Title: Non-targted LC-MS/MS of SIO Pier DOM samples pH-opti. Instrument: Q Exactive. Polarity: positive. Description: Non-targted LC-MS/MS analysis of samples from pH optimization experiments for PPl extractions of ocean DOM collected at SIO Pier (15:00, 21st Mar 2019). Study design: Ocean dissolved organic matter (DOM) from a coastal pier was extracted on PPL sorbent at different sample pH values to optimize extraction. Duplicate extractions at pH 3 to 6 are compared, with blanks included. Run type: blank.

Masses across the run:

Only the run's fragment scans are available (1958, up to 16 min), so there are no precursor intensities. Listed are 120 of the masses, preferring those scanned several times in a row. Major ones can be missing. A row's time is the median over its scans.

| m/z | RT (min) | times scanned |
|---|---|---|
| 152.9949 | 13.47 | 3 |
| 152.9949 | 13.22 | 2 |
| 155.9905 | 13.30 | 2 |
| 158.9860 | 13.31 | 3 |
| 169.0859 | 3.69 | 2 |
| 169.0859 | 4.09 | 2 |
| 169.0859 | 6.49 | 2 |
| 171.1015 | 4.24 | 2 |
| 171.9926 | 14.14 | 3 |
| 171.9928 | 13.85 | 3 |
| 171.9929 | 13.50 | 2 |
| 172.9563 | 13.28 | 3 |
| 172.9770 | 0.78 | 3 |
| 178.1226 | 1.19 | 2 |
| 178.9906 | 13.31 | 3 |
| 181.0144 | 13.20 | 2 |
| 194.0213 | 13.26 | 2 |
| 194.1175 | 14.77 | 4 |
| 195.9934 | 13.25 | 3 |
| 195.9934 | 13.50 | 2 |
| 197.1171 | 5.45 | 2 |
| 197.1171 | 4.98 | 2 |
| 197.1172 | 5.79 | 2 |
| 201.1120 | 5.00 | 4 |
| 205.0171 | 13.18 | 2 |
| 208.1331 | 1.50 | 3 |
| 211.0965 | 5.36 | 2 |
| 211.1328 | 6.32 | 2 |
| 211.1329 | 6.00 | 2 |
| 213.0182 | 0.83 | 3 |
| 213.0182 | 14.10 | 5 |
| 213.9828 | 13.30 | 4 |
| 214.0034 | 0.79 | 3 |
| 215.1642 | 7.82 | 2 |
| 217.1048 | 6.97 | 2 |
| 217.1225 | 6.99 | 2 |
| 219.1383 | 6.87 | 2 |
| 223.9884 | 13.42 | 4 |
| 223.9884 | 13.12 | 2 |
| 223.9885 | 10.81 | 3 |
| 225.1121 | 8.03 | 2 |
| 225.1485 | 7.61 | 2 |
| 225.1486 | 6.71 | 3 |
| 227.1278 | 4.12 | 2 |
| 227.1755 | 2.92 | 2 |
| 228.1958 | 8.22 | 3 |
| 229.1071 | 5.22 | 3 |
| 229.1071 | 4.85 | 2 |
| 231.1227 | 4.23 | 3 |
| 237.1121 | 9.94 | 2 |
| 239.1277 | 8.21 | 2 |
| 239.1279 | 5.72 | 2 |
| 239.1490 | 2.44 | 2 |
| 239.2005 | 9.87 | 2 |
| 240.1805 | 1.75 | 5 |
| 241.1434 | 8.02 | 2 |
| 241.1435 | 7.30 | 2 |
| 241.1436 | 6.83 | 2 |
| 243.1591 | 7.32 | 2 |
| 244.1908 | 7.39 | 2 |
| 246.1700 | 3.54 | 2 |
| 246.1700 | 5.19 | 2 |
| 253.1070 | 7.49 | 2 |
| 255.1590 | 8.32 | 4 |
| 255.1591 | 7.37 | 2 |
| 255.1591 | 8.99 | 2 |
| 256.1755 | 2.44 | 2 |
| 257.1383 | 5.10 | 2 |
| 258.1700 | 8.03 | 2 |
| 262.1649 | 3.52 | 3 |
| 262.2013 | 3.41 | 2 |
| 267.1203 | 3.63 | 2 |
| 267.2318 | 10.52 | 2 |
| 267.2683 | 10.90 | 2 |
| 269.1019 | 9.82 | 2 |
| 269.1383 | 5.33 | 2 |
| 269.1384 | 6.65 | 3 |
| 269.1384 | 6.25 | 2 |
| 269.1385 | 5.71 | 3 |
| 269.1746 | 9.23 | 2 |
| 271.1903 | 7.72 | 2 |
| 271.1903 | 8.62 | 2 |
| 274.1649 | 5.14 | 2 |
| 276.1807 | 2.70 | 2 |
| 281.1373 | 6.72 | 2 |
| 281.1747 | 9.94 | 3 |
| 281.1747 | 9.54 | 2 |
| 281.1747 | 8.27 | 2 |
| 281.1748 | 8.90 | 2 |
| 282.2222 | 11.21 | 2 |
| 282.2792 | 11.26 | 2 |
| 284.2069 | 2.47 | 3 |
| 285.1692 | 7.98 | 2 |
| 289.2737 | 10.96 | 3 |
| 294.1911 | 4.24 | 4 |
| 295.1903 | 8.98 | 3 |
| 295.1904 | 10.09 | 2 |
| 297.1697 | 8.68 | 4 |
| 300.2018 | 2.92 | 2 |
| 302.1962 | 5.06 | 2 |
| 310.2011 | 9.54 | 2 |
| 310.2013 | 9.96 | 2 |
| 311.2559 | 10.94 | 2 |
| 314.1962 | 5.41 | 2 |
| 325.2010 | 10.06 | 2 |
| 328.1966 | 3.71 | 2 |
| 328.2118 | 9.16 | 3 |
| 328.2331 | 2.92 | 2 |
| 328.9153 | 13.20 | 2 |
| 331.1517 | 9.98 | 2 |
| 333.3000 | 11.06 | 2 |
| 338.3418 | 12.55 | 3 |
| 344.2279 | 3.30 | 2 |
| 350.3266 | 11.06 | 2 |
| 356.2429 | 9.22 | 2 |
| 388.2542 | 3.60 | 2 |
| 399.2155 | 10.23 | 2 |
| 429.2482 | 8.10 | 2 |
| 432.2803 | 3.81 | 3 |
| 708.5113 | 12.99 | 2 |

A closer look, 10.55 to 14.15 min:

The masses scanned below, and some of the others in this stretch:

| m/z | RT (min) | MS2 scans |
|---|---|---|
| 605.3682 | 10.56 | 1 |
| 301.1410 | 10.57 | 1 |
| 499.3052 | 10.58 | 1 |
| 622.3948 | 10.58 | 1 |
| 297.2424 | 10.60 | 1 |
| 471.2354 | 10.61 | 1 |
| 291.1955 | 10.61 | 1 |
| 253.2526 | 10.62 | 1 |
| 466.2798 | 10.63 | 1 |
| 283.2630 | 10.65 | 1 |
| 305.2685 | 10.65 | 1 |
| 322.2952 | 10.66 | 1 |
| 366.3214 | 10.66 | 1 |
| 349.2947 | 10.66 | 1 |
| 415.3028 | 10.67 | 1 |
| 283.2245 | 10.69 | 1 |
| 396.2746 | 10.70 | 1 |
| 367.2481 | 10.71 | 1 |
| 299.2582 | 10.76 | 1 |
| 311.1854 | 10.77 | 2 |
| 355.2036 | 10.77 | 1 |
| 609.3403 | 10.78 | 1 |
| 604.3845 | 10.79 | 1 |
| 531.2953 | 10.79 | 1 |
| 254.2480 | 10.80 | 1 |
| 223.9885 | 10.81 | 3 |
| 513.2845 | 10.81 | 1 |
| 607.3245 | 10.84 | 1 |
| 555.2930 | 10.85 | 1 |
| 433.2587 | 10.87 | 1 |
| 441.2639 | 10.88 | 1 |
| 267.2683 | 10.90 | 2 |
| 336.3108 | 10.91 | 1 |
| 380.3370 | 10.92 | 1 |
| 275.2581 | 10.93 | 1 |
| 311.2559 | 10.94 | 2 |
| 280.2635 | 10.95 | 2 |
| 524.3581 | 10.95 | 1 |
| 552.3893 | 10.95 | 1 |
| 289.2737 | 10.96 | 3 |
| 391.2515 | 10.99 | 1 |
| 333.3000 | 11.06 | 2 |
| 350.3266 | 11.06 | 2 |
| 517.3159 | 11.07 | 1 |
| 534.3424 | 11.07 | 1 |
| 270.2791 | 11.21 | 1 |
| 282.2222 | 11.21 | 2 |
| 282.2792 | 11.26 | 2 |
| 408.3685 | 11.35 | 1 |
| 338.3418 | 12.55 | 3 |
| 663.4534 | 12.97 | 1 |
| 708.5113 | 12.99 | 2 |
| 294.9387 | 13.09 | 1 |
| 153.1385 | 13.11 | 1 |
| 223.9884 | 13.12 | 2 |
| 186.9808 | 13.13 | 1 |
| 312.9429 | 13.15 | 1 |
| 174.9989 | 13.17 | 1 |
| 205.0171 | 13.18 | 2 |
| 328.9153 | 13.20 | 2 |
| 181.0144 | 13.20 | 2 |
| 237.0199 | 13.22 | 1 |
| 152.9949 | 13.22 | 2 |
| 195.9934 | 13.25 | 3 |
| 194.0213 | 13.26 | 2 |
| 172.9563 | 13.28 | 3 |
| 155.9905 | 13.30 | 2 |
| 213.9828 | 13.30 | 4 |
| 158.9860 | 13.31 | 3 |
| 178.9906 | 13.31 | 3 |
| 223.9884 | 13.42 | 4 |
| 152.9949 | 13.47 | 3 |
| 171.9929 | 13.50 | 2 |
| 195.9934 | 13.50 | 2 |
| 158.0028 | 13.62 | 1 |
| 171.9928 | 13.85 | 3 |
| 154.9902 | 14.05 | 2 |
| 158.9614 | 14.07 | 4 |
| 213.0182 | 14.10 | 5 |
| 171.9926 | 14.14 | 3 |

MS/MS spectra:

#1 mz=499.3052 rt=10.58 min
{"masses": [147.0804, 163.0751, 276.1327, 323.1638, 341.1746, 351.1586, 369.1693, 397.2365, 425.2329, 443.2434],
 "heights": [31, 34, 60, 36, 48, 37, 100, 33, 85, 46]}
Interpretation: Best ion formula, uncertain: C30H43O6+. Confidence 0.65.
Peak formulas, by exact mass:
147.0804 C10H11O+
163.0751 C10H11O2+
323.1638 C21H23O3+
341.1746 C21H25O4+
369.1693 C22H25O5+
397.2365 C25H33O4+
425.2329 C26H33O5+ (C4H10O lost)
443.2434 C26H35O6+ (C4H8 lost)

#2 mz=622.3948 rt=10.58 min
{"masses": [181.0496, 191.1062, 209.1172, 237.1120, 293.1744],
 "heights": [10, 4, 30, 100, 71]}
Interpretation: Best ion formula, uncertain: C34H56NO9+. Confidence 0.55.
Peak formulas, by exact mass:
181.0496 C9H9O4+
191.1062 C12H15O2+
209.1172 C12H17O3+
237.1120 C13H17O4+
293.1744 C17H25O4+

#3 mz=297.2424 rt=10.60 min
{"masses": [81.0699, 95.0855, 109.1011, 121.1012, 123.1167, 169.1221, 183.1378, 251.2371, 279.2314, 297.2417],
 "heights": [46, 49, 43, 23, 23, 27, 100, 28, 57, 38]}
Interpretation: Composition C18H33O3+; not identified further. Confidence 1.00.
Peak formulas, by exact mass:
81.0699 C6H9+
95.0855 C7H11+
109.1011 C8H13+
121.1012 C9H13+
123.1167 C9H15+
169.1221 C10H17O2+
183.1378 C11H19O2+
251.2371 C17H31O+ (CH2O2 lost)
279.2314 C18H31O2+ (H2O lost)
297.2417 precursor

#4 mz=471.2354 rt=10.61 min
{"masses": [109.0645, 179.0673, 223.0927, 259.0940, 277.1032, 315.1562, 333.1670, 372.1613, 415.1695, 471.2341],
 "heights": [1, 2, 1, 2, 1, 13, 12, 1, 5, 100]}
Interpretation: Likely formula C25H36O7 ([M+Na]+, ion C25H36NaO7+). Another ion of the same compound would help confirm this. Confidence 0.82.
Peak formulas, by exact mass:
109.0645 C7H9O+
179.0673 C8H12NaO3+
259.0940 C13H16NaO4+
315.1562 C17H24NaO4+
333.1670 C17H26NaO5+
471.2341 precursor

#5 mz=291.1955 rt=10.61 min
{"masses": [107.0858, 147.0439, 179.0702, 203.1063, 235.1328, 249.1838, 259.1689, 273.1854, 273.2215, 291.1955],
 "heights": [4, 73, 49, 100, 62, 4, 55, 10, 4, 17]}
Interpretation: Composition C18H27O3+; not identified further. Confidence 1.00. Likely class: Cinnamic acids and derivatives.
Peak formulas, by exact mass:
107.0858 C8H11+
147.0439 C9H7O2+
179.0702 C10H11O3+
203.1063 C13H15O2+ (C5H12O lost)
235.1328 C14H19O3+ (C4H8 lost)
249.1838 C16H25O2+ (C2H2O lost)
259.1689 C17H23O2+ (CH4O lost)
273.1854 C18H25O2+ (H2O lost)
291.1955 precursor

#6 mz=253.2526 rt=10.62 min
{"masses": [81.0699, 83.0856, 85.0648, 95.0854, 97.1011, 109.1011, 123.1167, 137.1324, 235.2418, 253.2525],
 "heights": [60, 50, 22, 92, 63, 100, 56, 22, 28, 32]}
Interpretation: Composition C17H33O+; not identified further. Confidence 1.00.
Peak formulas, by exact mass:
81.0699 C6H9+
83.0856 C6H11+
85.0648 C5H9O+
95.0854 C7H11+
97.1011 C7H13+
109.1011 C8H13+
123.1167 C9H15+
137.1324 C10H17+
235.2418 C17H31+ (H2O lost)
253.2525 precursor
Chance of each structure for C17H34O2 [M+H-H2O]+:
5-hydroxyheptadecan-2-one, CCCCCCCCCCCCC(O)CCC(C)=O 0.18
2-hydroxyheptadecan-4-one, CCCCCCCCCCCCCC(=O)CC(C)O 0.05
other 0.77

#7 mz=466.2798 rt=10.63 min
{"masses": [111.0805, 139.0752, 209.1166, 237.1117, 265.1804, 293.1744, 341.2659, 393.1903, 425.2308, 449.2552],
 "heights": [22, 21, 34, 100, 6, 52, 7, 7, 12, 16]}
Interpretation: Comes out with scan 4, and together they fit one molecule, C25H36O7, as [M+Na]+ there and [M+NH4]+ here. The ion is then C25H40NO7+.
Peak formulas, by exact mass:
111.0805 C7H11O+
139.0752 C8H11O2+
209.1166 C12H17O3+
237.1117 C13H17O4+
265.1804 C16H25O3+
293.1744 C17H25O4+
393.1903 C21H29O7+ (C4H11N lost)

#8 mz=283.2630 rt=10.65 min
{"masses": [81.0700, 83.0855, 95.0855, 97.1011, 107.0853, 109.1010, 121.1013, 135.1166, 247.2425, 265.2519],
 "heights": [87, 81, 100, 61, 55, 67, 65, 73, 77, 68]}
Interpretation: C18H34O2, [M+H]+: FA 18:1 or an isomer (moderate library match). Compound class: fatty acid.
Peak formulas, by exact mass:
81.0700 C6H9+
83.0855 C6H11+
95.0855 C7H11+
97.1011 C7H13+
107.0853 C8H11+
109.1010 C8H13+
121.1013 C9H13+
135.1166 C10H15+
247.2425 C18H31+ (2 H2O lost)
265.2519 C18H33O+ (H2O lost)

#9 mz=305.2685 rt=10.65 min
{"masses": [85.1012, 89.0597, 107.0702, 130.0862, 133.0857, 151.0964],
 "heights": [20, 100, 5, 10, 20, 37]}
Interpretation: Composition C17H37O4+; not identified further. Confidence 1.00. Likely class: Organooxygen compounds.
Peak formulas, by exact mass:
85.1012 C6H13+
107.0702 C4H11O3+
151.0964 C6H15O4+

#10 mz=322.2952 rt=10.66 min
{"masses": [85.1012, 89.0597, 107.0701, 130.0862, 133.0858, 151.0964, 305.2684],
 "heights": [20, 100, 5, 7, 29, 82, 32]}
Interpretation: [M+NH4]+ of C17H36O4; a weak lead is 2-[2-(2-undecoxyethoxy)ethoxy]ethanol, CCCCCCCCCCCOCCOCCOCCO or something close to it. Confidence 0.69. Likely class: Organooxygen compounds.
Peak formulas, by exact mass:
85.1012 C6H13+
107.0701 C4H11O3+
151.0964 C6H15O4+
305.2684 C17H37O4+ (NH3 lost)

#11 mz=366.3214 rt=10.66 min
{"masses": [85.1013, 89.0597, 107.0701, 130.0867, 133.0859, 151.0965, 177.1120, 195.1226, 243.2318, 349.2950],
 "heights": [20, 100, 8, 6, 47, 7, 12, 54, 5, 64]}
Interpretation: Likely formula C19H40O5 ([M+NH4]+, ion C19H44NO5+). Confidence 0.98. Likely class: Organooxygen compounds.
Peak formulas, by exact mass:
85.1013 C6H13+
107.0701 C4H11O3+
151.0965 C6H15O4+
195.1226 C8H19O5+
349.2950 C19H41O5+ (NH3 lost)
Chance of each structure for C19H40O5 [M+NH4]+:
2-[2-[2-(2-undecoxyethoxy)ethoxy]ethoxy]ethanol, CCCCCCCCCCCOCCOCCOCCOCCO 0.49
other 0.51

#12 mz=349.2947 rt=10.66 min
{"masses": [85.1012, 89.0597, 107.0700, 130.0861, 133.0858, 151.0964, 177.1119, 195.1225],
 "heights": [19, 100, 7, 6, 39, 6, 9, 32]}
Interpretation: Comes out with scan 11, and together they fit one molecule, C19H40O5, as [M+NH4]+ there and [M+H]+ here. That would make the ion C19H41O5+.
Peak formulas, by exact mass:
85.1012 C6H13+
107.0700 C4H11O3+
151.0964 C6H15O4+
195.1225 C8H19O5+

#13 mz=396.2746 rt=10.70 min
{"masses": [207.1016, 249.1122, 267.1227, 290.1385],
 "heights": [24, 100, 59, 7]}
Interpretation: Best ion formula, uncertain: C22H38NO5+. Much of the strong signal is not assigned to this ion.

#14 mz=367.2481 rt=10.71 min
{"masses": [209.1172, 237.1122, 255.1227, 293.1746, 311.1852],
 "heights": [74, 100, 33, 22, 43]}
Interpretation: Best ion formula, uncertain: C21H35O5+. Confidence 0.87.
Peak formulas, by exact mass:
209.1172 C12H17O3+
237.1122 C13H17O4+
255.1227 C13H19O5+
293.1746 C17H25O4+ (C4H10O lost)
311.1852 C17H27O5+ (C4H8 lost)

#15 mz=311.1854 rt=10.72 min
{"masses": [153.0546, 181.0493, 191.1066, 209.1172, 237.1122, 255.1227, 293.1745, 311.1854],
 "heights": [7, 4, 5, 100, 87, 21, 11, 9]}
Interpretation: Best ion formula, uncertain: C17H27O5+. Confidence 0.83.
Peak formulas, by exact mass:
153.0546 C8H9O3+
181.0493 C9H9O4+
191.1066 C12H15O2+
209.1172 C12H17O3+
237.1122 C13H17O4+ (C4H10O lost)
255.1227 C13H19O5+ (C4H8 lost)
293.1745 C17H25O4+ (H2O lost)
311.1854 precursor

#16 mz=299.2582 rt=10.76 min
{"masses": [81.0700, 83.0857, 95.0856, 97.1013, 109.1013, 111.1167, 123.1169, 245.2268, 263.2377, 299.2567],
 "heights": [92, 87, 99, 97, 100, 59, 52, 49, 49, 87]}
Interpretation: Composition C18H35O3+; not identified further. Confidence 1.00.
Peak formulas, by exact mass:
81.0700 C6H9+
83.0857 C6H11+
95.0856 C7H11+
97.1013 C7H13+
109.1013 C8H13+
111.1167 C8H15+
123.1169 C9H15+
245.2268 C18H29+ (3 H2O lost)
263.2377 C18H31O+ (2 H2O lost)
299.2567 precursor

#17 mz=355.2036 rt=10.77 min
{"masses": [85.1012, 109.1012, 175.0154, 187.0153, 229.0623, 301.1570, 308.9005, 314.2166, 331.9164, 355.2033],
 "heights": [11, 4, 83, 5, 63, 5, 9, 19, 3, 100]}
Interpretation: Likely formula C19H31O4P ([M+H]+, ion C19H32O4P+). Confidence 0.90. Likely class: Organic phosphoric acids and derivatives.
Peak formulas, by exact mass:
85.1012 C6H13+
109.1012 C8H13+
175.0154 C6H8O4P+
187.0153 C7H8O4P+
229.0623 C10H14O4P+
301.1570 C15H26O4P+ (C4H6 lost)
355.2033 precursor

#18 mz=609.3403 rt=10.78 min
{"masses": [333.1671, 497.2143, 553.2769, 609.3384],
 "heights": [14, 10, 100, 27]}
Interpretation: Best ion formula, uncertain: C34H50NaO8+. Confidence 0.62.
Peak formulas, by exact mass:
333.1671 C17H26NaO5+
497.2143 C26H34NaO8+
553.2769 C30H42NaO8+ (C4H8 lost)
609.3384 precursor

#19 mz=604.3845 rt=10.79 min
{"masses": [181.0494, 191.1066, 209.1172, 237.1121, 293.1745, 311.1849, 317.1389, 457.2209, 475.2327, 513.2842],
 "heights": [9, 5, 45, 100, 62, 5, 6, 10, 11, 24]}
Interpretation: Likely formula C34H50O8 ([M+NH4]+, ion C34H54NO8+). Confidence 0.88.
Peak formulas, by exact mass:
181.0494 C9H9O4+
191.1066 C12H15O2+
209.1172 C12H17O3+
237.1121 C13H17O4+
293.1745 C17H25O4+
311.1849 C17H27O5+
317.1389 C18H21O5+
475.2327 C26H35O8+

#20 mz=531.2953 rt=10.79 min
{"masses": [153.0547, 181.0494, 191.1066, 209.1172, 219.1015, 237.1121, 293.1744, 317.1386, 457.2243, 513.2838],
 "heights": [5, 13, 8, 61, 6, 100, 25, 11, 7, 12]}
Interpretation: Composition C30H43O8+; not identified further. Confidence 0.98.
Peak formulas, by exact mass:
153.0547 C8H9O3+
181.0494 C9H9O4+
191.1066 C12H15O2+
209.1172 C12H17O3+
219.1015 C13H15O3+
237.1121 C13H17O4+
293.1744 C17H25O4+
317.1386 C18H21O5+
513.2838 C30H41O7+ (H2O lost)

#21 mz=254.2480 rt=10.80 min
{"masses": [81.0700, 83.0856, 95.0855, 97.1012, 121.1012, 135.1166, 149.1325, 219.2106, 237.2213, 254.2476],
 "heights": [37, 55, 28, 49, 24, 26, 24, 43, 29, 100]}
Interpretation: Likely formula C16H31NO ([M+H]+, ion C16H32NO+). Confidence 0.73. Likely class: Fatty Acyls.
Peak formulas, by exact mass:
81.0700 C6H9+
83.0856 C6H11+
95.0855 C7H11+
97.1012 C7H13+
121.1012 C9H13+
135.1166 C10H15+
219.2106 C16H27+ (H2O + NH3 lost)
237.2213 C16H29O+ (NH3 lost)
254.2476 precursor

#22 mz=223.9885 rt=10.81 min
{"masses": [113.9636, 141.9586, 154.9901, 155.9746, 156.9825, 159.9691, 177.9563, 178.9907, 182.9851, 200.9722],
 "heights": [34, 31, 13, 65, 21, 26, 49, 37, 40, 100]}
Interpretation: Reads as inorganic or metal-containing ion. Confidence 0.80.

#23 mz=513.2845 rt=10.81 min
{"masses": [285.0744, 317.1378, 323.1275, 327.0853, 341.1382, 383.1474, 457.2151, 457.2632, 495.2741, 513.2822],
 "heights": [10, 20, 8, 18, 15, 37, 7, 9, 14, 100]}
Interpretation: Best ion formula, uncertain: C30H41O7+. Confidence 0.69.
Peak formulas, by exact mass:
317.1378 C18H21O5+
323.1275 C20H19O4+
327.0853 C18H15O6+
341.1382 C20H21O5+
495.2741 C30H39O6+ (H2O lost)
513.2822 precursor

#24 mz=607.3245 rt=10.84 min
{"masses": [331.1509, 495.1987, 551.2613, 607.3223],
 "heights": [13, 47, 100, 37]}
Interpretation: Best ion formula, uncertain: C34H48NaO8+. Confidence 0.70.
Peak formulas, by exact mass:
331.1509 C17H24NaO5+
495.1987 C26H32NaO8+
551.2613 C30H40NaO8+ (C4H8 lost)
607.3223 precursor

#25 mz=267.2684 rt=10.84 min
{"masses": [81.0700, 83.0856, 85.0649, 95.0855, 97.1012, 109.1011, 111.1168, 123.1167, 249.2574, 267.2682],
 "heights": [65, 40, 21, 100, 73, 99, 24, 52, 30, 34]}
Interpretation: Composition C18H35O+; not identified further. Confidence 1.00.
Peak formulas, by exact mass:
81.0700 C6H9+
83.0856 C6H11+
85.0649 C5H9O+
95.0855 C7H11+
97.1012 C7H13+
109.1011 C8H13+
111.1168 C8H15+
123.1167 C9H15+
249.2574 C18H33+ (H2O lost)
267.2682 precursor

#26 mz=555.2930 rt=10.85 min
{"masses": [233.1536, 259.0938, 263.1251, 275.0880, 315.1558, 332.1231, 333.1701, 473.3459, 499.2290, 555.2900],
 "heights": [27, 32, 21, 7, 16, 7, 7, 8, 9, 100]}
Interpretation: Best ion formula, uncertain: C30H44NaO8+. Confidence 0.53.
Peak formulas, by exact mass:
233.1536 C15H21O2+
259.0938 C13H16NaO4+
263.1251 C13H20NaO4+
275.0880 C13H16NaO5+
315.1558 C17H24NaO4+
332.1231 C16H21NaO6+•
333.1701 C19H25O5+
499.2290 C26H36NaO8+ (C4H8 lost)
555.2900 precursor

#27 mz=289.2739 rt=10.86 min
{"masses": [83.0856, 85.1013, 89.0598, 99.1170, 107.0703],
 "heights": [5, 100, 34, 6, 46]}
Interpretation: Likely formula C17H36O3 ([M+H]+, ion C17H37O3+). Confidence 0.98.
Peak formulas, by exact mass:
83.0856 C6H11+
85.1013 C6H13+
99.1170 C7H15+
107.0703 C4H11O3+

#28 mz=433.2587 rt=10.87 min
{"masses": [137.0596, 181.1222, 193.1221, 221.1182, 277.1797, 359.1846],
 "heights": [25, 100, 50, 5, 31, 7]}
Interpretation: Best ion formula, uncertain: C25H37O6+. Confidence 0.53.
Peak formulas, by exact mass:
137.0596 C8H9O2+
181.1222 C11H17O2+
193.1221 C12H17O2+
277.1797 C17H25O3+
359.1846 C21H27O5+ (C4H10O lost)

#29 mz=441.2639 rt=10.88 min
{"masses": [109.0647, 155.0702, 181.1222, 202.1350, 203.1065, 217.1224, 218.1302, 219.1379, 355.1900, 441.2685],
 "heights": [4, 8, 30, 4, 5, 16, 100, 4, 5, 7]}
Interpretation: Composition C27H37O5+; not identified further. Confidence 0.91.
Peak formulas, by exact mass:
109.0647 C7H9O+
155.0702 C8H11O3+
181.1222 C11H17O2+
203.1065 C13H15O2+
217.1224 C14H17O2+
218.1302 C14H18O2+•
219.1379 C14H19O2+
355.1900 C22H27O4+ (C5H10O lost)
441.2685 precursor

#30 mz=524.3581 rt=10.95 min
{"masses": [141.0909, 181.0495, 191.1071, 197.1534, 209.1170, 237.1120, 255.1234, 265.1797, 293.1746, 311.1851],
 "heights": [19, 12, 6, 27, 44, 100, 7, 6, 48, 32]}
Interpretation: Likely formula C29H46O7 ([M+NH4]+, ion C29H50NO7+). Confidence 0.76.
Peak formulas, by exact mass:
141.0909 C8H13O2+
181.0495 C9H9O4+
191.1071 C12H15O2+
197.1534 C12H21O2+
209.1170 C12H17O3+
237.1120 C13H17O4+
255.1234 C13H19O5+
265.1797 C16H25O3+
293.1746 C17H25O4+
311.1851 C17H27O5+

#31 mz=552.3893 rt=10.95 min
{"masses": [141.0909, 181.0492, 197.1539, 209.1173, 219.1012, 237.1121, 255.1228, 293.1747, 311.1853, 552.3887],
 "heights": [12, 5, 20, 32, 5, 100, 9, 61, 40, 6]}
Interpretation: Likely formula C31H50O7 ([M+NH4]+, ion C31H54NO7+). Confidence 0.74.
Peak formulas, by exact mass:
141.0909 C8H13O2+
181.0492 C9H9O4+
197.1539 C12H21O2+
209.1173 C12H17O3+
219.1012 C13H15O3+
237.1121 C13H17O4+
255.1228 C13H19O5+
293.1747 C17H25O4+
311.1853 C17H27O5+
552.3887 precursor

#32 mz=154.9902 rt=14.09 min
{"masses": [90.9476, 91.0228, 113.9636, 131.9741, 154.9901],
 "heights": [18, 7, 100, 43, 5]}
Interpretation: Reads as inorganic or metal-containing ion. Confidence 0.80.

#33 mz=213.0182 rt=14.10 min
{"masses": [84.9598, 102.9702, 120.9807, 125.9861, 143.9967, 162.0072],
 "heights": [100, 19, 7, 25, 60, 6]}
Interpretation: Likely calcium adduct ion: CaC6H9N2O4+. Confidence 0.89.

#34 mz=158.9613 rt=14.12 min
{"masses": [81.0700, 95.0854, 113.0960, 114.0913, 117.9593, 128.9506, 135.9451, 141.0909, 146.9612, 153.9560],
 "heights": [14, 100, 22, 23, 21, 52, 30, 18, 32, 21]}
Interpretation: Reads as salt cluster ion. A better scan would help confirm this. Confidence 0.78.

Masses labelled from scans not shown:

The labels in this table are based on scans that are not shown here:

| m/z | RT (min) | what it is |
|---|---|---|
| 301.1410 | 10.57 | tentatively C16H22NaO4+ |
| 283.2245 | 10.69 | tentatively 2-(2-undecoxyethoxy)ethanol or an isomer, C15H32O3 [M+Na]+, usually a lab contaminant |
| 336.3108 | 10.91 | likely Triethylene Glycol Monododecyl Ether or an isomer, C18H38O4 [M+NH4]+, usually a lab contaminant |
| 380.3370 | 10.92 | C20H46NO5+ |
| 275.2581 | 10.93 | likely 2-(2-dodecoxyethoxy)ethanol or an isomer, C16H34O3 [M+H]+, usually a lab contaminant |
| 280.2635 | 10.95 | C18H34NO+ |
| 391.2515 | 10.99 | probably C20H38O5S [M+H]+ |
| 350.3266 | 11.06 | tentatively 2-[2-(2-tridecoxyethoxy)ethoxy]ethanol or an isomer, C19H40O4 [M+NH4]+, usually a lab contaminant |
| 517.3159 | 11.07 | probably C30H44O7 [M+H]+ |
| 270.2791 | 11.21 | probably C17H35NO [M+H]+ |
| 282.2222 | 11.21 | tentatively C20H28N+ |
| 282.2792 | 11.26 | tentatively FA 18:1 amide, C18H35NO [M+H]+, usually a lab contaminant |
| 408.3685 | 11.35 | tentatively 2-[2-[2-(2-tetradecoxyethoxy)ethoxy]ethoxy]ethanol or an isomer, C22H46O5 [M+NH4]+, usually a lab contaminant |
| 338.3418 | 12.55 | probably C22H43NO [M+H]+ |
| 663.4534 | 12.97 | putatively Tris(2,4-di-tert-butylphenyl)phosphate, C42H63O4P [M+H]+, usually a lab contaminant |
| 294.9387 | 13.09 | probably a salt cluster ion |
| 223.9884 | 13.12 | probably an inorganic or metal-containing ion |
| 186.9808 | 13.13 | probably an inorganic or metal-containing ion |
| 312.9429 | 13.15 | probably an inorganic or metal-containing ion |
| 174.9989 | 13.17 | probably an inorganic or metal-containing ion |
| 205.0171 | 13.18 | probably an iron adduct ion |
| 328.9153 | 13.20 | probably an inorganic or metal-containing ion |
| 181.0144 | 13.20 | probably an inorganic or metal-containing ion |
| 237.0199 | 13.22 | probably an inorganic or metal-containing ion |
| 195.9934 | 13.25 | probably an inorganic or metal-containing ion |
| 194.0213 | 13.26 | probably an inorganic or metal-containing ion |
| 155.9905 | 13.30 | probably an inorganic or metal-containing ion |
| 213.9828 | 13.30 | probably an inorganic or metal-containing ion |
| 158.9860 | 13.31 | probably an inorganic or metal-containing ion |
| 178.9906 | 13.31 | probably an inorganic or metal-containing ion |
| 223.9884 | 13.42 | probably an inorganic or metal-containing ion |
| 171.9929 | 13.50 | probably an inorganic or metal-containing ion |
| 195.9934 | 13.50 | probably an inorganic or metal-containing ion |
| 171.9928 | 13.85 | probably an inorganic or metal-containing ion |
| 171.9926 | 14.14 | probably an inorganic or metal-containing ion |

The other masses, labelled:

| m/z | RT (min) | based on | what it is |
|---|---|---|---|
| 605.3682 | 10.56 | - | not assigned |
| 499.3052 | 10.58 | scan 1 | tentatively C30H43O6+ |
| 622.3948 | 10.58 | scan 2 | tentatively C34H56NO9+ |
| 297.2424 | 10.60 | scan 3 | C18H33O3+ |
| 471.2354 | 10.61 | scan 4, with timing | probably [M+Na]+ of the molecule that gives 466.2798 (C25H36O7) |
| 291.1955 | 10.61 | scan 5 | C18H27O3+ |
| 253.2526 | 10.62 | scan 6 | C17H33O+ |
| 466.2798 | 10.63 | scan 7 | probably C25H36O7 [M+NH4]+ |
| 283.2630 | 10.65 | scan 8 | tentatively FA 18:1 or an isomer, C18H34O2 [M+H]+ |
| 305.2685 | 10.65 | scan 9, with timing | probably [M+H]+ of the molecule that gives 322.2952 (tentatively 2-[2-(2-undecoxyethoxy)ethoxy]ethanol or an isomer), usually a lab contaminant |
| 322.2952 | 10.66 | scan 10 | tentatively 2-[2-(2-undecoxyethoxy)ethoxy]ethanol or an isomer, C17H36O4 [M+NH4]+, usually a lab contaminant |
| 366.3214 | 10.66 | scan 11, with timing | probably [M+NH4]+ of the molecule that gives 349.2947 (C19H40O5) |
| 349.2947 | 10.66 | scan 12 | probably C19H40O5 [M+H]+ |
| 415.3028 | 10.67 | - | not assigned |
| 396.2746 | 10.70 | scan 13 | tentatively C22H38NO5+ (the spectrum may be mixed) |
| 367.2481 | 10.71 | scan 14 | tentatively C21H35O5+ |
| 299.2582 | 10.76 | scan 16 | C18H35O3+ |
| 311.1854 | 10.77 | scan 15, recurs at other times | tentatively C17H27O5+ (perhaps background, or a peak's tail) |
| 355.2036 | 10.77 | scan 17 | probably C19H31O4P [M+H]+ |
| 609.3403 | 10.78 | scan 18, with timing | probably [M+Na]+ of the molecule that gives 604.3845 (C34H50O8) |
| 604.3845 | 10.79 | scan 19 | probably C34H50O8 [M+NH4]+ |
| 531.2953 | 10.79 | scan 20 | C30H43O8+ |
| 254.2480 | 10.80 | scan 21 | probably C16H31NO [M+H]+ |
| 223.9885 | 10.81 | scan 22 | probably an inorganic or metal-containing ion |
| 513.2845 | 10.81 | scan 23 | tentatively C30H41O7+ |
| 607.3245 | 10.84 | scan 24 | tentatively C34H48NaO8+ |
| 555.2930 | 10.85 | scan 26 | tentatively C30H44NaO8+ |
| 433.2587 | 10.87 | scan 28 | tentatively C25H37O6+ |
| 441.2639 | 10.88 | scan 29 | C27H37O5+ |
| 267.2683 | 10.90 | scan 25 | C18H35O+ |
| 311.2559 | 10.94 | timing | probably [M+Na]+ of the molecule that gives 289.2737 (C17H36O3) |
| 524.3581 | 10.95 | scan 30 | probably C29H46O7 [M+NH4]+ |
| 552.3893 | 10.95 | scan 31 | probably C31H50O7 [M+NH4]+ |
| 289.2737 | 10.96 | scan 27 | probably C17H36O3 [M+H]+ |
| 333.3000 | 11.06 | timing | probably [M+H]+ of the molecule that gives 350.3266 (tentatively 2-[2-(2-tridecoxyethoxy)ethoxy]ethanol or an isomer), usually a lab contaminant |
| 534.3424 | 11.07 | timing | probably [M+NH4]+ of the molecule that gives 517.3159 (C30H44O7) |
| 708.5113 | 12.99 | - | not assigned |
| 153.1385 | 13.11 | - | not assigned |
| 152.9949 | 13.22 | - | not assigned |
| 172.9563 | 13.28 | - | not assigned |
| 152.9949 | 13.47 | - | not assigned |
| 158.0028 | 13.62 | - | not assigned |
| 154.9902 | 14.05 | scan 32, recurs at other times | probably an inorganic or metal-containing ion (perhaps background, or a peak's tail) |
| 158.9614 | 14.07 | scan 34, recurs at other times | probably a salt cluster ion (perhaps background, or a peak's tail) |
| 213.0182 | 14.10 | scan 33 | probably a calcium adduct ion |

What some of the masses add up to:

- At 10.63 min, 2 masses probably come from one molecule, C25H36O7: 466.2798 [M+NH4]+ and 471.2354 [M+Na]+.
- At 10.66 min, 2 masses probably come from one molecule, tentatively 2-[2-(2-undecoxyethoxy)ethoxy]ethanol or an isomer (C17H36O4), usually a lab contaminant: 322.2952 [M+NH4]+ and 305.2685 [M+H]+.
- At 10.66 min, 2 masses probably come from one molecule, C19H40O5: 349.2947 [M+H]+ and 366.3214 [M+NH4]+.
- At 10.79 min, 2 masses probably come from one molecule, C34H50O8: 604.3845 [M+NH4]+ and 609.3403 [M+Na]+.
- At 10.96 min, 2 masses probably come from one molecule, C17H36O3: 289.2737 [M+H]+ and 311.2559 [M+Na]+.
- At 11.06 min, 2 masses probably come from one molecule, tentatively 2-[2-(2-tridecoxyethoxy)ethoxy]ethanol or an isomer (C19H40O4), usually a lab contaminant: 350.3266 [M+NH4]+ and 333.3000 [M+H]+.
- At 11.07 min, 2 masses probably come from one molecule, C30H44O7: 517.3159 [M+H]+ and 534.3424 [M+NH4]+.